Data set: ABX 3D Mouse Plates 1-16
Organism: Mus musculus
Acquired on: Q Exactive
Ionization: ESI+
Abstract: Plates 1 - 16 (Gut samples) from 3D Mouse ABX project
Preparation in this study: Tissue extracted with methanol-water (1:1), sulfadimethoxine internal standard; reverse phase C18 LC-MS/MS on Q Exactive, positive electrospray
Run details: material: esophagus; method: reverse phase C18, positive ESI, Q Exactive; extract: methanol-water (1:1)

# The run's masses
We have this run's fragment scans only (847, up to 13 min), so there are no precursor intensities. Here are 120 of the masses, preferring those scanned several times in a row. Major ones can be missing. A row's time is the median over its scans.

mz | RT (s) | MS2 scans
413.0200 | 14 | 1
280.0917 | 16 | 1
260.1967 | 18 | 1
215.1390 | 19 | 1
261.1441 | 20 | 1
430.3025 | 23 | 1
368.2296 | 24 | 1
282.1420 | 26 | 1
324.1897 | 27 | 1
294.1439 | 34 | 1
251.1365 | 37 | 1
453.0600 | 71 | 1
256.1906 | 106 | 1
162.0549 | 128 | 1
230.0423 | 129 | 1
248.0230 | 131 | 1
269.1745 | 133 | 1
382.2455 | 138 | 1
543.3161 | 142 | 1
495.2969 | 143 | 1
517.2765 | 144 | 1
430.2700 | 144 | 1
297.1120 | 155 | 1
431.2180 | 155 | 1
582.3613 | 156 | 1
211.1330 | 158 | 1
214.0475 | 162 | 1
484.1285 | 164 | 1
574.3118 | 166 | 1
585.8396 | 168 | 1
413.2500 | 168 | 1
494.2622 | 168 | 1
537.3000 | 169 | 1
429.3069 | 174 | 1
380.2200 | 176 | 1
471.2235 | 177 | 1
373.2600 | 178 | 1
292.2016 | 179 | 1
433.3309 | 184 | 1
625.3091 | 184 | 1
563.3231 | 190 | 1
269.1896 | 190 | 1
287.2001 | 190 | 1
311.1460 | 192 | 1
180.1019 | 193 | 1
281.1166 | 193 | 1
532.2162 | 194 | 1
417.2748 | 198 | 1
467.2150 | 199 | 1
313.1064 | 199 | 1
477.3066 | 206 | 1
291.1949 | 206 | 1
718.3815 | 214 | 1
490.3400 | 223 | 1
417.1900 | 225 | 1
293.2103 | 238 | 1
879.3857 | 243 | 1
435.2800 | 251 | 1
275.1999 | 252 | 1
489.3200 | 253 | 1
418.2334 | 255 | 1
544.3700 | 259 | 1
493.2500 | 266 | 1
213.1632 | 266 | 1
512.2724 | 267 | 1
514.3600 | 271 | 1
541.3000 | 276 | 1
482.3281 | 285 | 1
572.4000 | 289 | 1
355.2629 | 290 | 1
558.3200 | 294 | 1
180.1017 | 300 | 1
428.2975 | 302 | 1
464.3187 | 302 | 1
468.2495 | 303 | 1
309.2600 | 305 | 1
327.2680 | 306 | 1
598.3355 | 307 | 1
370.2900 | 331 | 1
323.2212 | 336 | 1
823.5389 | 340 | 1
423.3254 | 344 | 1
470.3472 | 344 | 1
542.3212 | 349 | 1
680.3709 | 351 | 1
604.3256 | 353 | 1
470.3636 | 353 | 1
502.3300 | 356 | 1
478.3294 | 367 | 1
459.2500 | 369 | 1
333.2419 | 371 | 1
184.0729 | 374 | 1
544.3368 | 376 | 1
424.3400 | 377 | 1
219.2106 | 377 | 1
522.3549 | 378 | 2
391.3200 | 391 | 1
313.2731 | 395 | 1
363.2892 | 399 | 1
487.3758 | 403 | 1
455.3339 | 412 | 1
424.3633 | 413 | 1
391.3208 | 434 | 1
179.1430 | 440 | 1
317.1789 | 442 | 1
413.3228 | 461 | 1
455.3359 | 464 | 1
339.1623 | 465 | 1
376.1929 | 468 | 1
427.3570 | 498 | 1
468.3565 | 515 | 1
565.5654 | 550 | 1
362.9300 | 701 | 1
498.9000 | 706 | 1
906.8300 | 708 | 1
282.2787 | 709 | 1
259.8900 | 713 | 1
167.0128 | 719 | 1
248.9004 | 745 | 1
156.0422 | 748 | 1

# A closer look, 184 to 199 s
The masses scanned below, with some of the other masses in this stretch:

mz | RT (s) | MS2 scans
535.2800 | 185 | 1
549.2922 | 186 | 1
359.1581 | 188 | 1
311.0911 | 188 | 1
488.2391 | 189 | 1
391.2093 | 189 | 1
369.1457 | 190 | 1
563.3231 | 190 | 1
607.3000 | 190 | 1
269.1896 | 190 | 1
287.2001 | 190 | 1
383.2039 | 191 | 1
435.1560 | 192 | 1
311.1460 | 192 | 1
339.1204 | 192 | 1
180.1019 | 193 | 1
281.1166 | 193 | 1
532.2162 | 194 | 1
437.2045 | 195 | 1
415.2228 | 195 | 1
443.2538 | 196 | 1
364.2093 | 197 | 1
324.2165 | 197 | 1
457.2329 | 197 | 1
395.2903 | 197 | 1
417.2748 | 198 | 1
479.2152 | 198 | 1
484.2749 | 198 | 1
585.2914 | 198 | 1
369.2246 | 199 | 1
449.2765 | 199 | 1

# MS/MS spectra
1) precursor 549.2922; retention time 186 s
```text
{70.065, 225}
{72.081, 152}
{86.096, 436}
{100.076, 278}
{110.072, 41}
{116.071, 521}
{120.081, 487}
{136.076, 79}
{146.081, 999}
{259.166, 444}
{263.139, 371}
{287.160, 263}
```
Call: Ion formula C27H41N4O8+; adduct and structure open. Estimated probability 0.98. Class: Carboxylic acids and derivatives.
Annotated peaks:
- 70.065: C4H8N+
- 72.081: C4H10N+
- 86.096: C5H12N+
- 100.076: C5H10NO+
- 110.072: C5H8N3+
- 116.071: C5H10NO2+
- 120.081: C8H10N+
- 136.076: C8H10NO+
- 146.081: C6H12NO3+
- 259.166: C12H23N2O4+
- 263.139: C14H19N2O3+
- 287.160: C13H23N2O5+

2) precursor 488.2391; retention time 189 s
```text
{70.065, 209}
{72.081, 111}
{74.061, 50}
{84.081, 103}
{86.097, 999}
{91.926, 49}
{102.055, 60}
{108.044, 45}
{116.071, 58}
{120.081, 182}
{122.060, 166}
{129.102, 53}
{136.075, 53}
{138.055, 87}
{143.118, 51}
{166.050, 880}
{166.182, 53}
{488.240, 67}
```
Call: Tentative composition C25H34N3O7+. This ion alone may not settle the call. Estimated probability 0.52.
Annotated peaks:
- 70.065: C4H8N+
- 72.081: C4H10N+
- 74.061: C3H8NO+
- 84.081: C5H10N+
- 86.097: C5H12N+
- 102.055: C4H8NO2+
- 108.044: C6H6NO+
- 116.071: C5H10NO2+
- 120.081: C8H10N+
- 122.060: C7H8NO+
- 129.102: C6H13N2O+
- 136.075: C8H10NO+
- 138.055: C7H8NO2+
- 143.118: C7H15N2O+
- 166.050: C8H8NO3+
- 488.240: precursor

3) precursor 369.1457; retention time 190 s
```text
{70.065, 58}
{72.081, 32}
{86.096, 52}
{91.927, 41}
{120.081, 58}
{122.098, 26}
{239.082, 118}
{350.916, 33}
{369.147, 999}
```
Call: Low-mass fragments fit 120.081 C8H10N+, 86.096 C5H12N+, 72.081 C4H10N+, 70.065 C4H8N+.

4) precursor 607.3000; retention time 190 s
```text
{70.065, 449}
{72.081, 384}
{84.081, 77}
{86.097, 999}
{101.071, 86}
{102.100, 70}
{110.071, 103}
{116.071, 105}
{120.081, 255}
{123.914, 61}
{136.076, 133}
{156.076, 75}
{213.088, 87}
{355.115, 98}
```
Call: Low-mass fragments fit 156.076 C6H10N3O2+, 136.076 C8H10NO+, 120.081 C8H10N+, 116.071 C5H10NO2+, 110.071 C5H8N3+, 101.071 C4H9N2O+, 86.097 C5H12N+, 84.081 C5H10N+, 72.081 C4H10N+, 70.065 C4H8N+.

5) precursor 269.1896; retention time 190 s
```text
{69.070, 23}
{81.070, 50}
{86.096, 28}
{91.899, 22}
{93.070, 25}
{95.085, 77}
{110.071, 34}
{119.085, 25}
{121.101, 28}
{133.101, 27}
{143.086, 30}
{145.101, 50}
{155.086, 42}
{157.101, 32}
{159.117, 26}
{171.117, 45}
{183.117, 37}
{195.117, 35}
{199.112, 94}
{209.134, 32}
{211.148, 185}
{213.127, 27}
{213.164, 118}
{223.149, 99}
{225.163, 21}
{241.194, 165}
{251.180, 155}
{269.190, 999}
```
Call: Mass differences fit H2O to 251.180, C2H6O to 223.149, C4H8 to 213.127. Low-mass fragments fit 171.117 C13H15+, 159.117 C12H15+, 157.101 C12H13+, 155.086 C12H11+, 145.101 C11H13+, 143.086 C11H11+, 133.101 C10H13+, 121.101 C9H13+, 119.085 C9H11+, 95.085 C7H11+, 93.070 C7H9+, 81.070 C6H9+, 69.070 C5H9+.

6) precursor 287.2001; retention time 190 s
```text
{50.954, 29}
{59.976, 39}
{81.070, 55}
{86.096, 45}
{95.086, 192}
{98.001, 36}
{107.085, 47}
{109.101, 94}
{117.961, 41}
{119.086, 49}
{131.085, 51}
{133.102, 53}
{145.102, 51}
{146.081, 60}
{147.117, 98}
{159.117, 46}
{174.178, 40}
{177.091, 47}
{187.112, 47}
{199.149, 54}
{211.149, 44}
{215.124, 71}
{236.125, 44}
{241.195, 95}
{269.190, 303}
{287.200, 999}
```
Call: The ion is best explained as C19H27O2+.
Annotated peaks:
- 81.070: C6H9+
- 95.086: C7H11+
- 107.085: C8H11+
- 109.101: C8H13+
- 119.086: C9H11+
- 131.085: C10H11+
- 133.102: C10H13+
- 145.102: C11H13+
- 147.117: C11H15+
- 159.117: C12H15+
- 177.091: C11H13O2+
- 187.112: C13H15O+
- 199.149: C15H19+
- 211.149: C16H19+
- 241.195: C18H25+
- 269.190: C19H25O+
- 287.200: precursor

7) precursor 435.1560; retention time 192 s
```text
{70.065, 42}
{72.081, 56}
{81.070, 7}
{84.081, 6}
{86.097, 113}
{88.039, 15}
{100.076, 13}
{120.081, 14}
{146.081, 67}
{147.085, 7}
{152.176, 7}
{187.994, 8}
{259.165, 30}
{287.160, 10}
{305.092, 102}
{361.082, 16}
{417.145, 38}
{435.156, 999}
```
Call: Ion C19H28N2NaO6S+, likely [M+Na]+ of C19H28N2O6S; structure open. This scan alone may not settle the call. Estimated probability 0.82.
Ranked candidates for C19H28N2O6S [M+Na]+:
- CC(C)(CO)C(O)C(=O)NCCC(=O)NCCSC(=O)C(O)c1ccccc1 (in silico) (13%)
- CC(C)(CO)C(O)C(=O)NCCC(=O)NCCSC(=O)Cc1ccc(O)cc1 (in silico) (4%)
- not listed (83%)
Annotated peaks:
- 70.065: C4H8N+
- 72.081: C4H10N+
- 81.070: C6H9+
- 84.081: C5H10N+
- 86.097: C5H12N+
- 88.039: C3H6NO2+
- 100.076: C5H10NO+
- 120.081: C8H10N+
- 146.081: C6H12NO3+
- 259.165: C12H23N2O4+
- 287.160: C13H23N2O5+
- 305.092: C13H18N2NaO3S+
- 361.082: C15H18N2NaO5S+
- 417.145: C19H26N2NaO5S+
- 435.156: precursor

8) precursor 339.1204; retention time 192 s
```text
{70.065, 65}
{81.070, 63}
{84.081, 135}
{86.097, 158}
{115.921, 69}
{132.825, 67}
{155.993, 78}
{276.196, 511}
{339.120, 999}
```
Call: Low-mass fragments fit 86.097 C5H12N+, 84.081 C5H10N+, 81.070 C6H9+, 70.065 C4H8N+.

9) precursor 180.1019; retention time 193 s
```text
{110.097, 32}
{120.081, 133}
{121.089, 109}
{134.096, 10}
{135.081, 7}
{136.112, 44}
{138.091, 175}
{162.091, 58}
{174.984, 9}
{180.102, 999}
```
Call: Ion formula C10H14NO2+; adduct and structure open. Estimated probability 0.99.
Annotated peaks:
- 110.097: C7H12N+
- 120.081: C8H10N+
- 121.089: C8H11N+•
- 134.096: C9H12N+
- 135.081: C9H11O+
- 136.112: C9H14N+
- 138.091: C8H12NO+
- 162.091: C10H12NO+
- 180.102: precursor

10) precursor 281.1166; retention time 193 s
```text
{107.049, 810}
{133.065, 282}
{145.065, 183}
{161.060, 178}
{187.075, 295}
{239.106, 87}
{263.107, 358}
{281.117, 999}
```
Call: Ion formula C18H17O3+; adduct and structure open. Estimated probability 1.00.
Annotated peaks:
- 107.049: C7H7O+
- 133.065: C9H9O+
- 145.065: C10H9O+
- 161.060: C10H9O2+
- 187.075: C12H11O2+
- 239.106: C16H15O2+
- 263.107: C18H15O2+
- 281.117: precursor

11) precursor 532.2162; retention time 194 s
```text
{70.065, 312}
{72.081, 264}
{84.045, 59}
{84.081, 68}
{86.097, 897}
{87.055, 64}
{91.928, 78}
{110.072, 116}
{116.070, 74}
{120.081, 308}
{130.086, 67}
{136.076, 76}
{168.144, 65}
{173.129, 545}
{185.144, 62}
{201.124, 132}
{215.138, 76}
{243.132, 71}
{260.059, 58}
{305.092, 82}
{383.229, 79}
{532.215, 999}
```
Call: Low-mass fragments fit 173.129 C8H17N2O2+, 136.076 C8H10NO+, 130.086 C6H12NO2+, 120.081 C8H10N+, 116.070 C5H10NO2+, 87.055 C3H7N2O+, 86.097 C5H12N+, 84.081 C5H10N+, 84.045 C4H6NO+, 72.081 C4H10N+, 70.065 C4H8N+.

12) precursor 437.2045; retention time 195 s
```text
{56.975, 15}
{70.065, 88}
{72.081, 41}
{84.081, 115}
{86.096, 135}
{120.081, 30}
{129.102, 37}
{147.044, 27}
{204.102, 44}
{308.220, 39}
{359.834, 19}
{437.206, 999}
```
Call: Ion C23H30N2NaO5+, likely [M+Na]+ of C23H30N2O5; structure open. Estimated probability 0.93. Class: Phenols. This ion alone may not settle the call.
Annotated peaks:
- 70.065: C4H8N+
- 72.081: C4H10N+
- 84.081: C5H10N+
- 86.096: C5H12N+
- 120.081: C8H10N+
- 129.102: C6H13N2O+
- 147.044: C9H7O2+
- 204.102: C12H14NO2+
- 437.206: precursor

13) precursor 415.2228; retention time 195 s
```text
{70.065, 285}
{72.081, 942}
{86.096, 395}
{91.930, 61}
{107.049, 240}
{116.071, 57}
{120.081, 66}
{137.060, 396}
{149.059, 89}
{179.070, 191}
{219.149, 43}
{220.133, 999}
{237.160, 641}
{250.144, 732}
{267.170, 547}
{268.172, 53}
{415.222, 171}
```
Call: Comes out with scan 12, and together they fit one molecule, C23H30N2O5, as [M+Na]+ there and [M+H]+ here. So this ion is probably C23H31N2O5+.
Ranked candidates for C23H30N2O5 [M+H]+:
- COc1cc(CCC(=O)NCCCCNC(=O)CCc2ccc(O)cc2)ccc1O (in silico) (21%)
- not listed (79%)
Annotated peaks:
- 70.065: C4H8N+
- 72.081: C4H10N+
- 86.096: C5H12N+
- 107.049: C7H7O+
- 116.071: C5H10NO2+
- 120.081: C8H10N+
- 137.060: C8H9O2+
- 149.059: C9H9O2+
- 179.070: C10H11O3+
- 219.149: C13H19N2O+
- 220.133: C13H18NO2+
- 237.160: C13H21N2O2+
- 250.144: C14H20NO3+
- 267.170: C14H23N2O3+
- 415.222: precursor

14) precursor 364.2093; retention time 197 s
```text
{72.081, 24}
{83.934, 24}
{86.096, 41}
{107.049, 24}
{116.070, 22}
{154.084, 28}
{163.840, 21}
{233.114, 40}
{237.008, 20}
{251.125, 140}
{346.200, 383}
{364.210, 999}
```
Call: Ion C18H31NNaO5+, likely [M+Na]+ of C18H31NO5; structure open. Estimated probability 0.79.
Annotated peaks:
- 72.081: C4H10N+
- 86.096: C5H12N+
- 107.049: C7H7O+
- 116.070: C5H10NO2+
- 154.084: C6H13NNaO2+
- 233.114: C12H18NaO3+
- 251.125: C12H20NaO4+
- 346.200: C18H29NNaO4+
- 364.210: precursor

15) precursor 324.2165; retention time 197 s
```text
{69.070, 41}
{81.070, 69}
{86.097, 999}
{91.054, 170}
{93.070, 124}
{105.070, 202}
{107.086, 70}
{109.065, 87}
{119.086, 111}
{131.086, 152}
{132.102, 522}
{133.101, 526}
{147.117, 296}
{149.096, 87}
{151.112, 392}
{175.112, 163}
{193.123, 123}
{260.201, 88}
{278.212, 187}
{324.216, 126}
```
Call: JA-L-Ile, C18H29NO4, [M+H]+, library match (level 2). SMILES CCC=CCC1C(=O)CCC1CC(=O)NC(C(=O)O)C(C)CC Regioisomers cannot be ruled out by MS2. Compound class: Organic acids and derivatives / Carboxylic acids and derivatives.
Annotated peaks:
- 69.070: C5H9+
- 81.070: C6H9+
- 86.097: C5H12N+
- 91.054: C7H7+
- 93.070: C7H9+
- 105.070: C8H9+
- 107.086: C8H11+
- 109.065: C7H9O+
- 119.086: C9H11+
- 131.086: C10H11+
- 132.102: C6H14NO2+
- 133.101: C10H13+
- 147.117: C11H15+
- 149.096: C10H13O+
- 151.112: C10H15O+
- 175.112: C12H15O+
- 193.123: C12H17O2+
- 260.201: C17H26NO+
- 278.212: C17H28NO2+
- 324.216: precursor

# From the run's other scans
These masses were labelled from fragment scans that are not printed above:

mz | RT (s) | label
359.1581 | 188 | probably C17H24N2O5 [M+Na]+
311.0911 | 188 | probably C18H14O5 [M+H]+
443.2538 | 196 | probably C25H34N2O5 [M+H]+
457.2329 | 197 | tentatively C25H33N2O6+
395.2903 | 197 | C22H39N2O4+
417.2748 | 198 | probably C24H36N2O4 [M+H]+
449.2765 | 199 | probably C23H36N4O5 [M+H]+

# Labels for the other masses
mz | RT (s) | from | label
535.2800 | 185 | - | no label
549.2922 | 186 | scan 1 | C27H41N4O8+
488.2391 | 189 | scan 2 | tentatively C25H34N3O7+
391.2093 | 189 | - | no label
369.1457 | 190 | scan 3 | no label
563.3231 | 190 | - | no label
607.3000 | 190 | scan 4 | no label
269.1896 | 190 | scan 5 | no label
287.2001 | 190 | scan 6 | C19H27O2+
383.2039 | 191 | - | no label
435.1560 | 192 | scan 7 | probably C19H28N2O6S [M+Na]+
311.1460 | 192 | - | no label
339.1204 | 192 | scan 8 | no label
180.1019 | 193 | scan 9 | C10H14NO2+
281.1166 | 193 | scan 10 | C18H17O3+
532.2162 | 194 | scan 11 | no label
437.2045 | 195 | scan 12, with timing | probably [M+Na]+ of the molecule that gives 415.2228 (C23H30N2O5)
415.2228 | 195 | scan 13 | probably C23H30N2O5 [M+H]+
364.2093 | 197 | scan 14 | probably C18H31NO5 [M+Na]+
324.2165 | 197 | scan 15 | putatively JA-L-Ile or an isomer, C18H29NO4 [M+H]+
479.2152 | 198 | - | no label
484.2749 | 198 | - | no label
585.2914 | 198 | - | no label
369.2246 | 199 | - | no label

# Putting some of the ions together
- At 195 s, 2 masses probably come from one molecule, C23H30N2O5: 415.2228 [M+H]+ and 437.2045 [M+Na]+.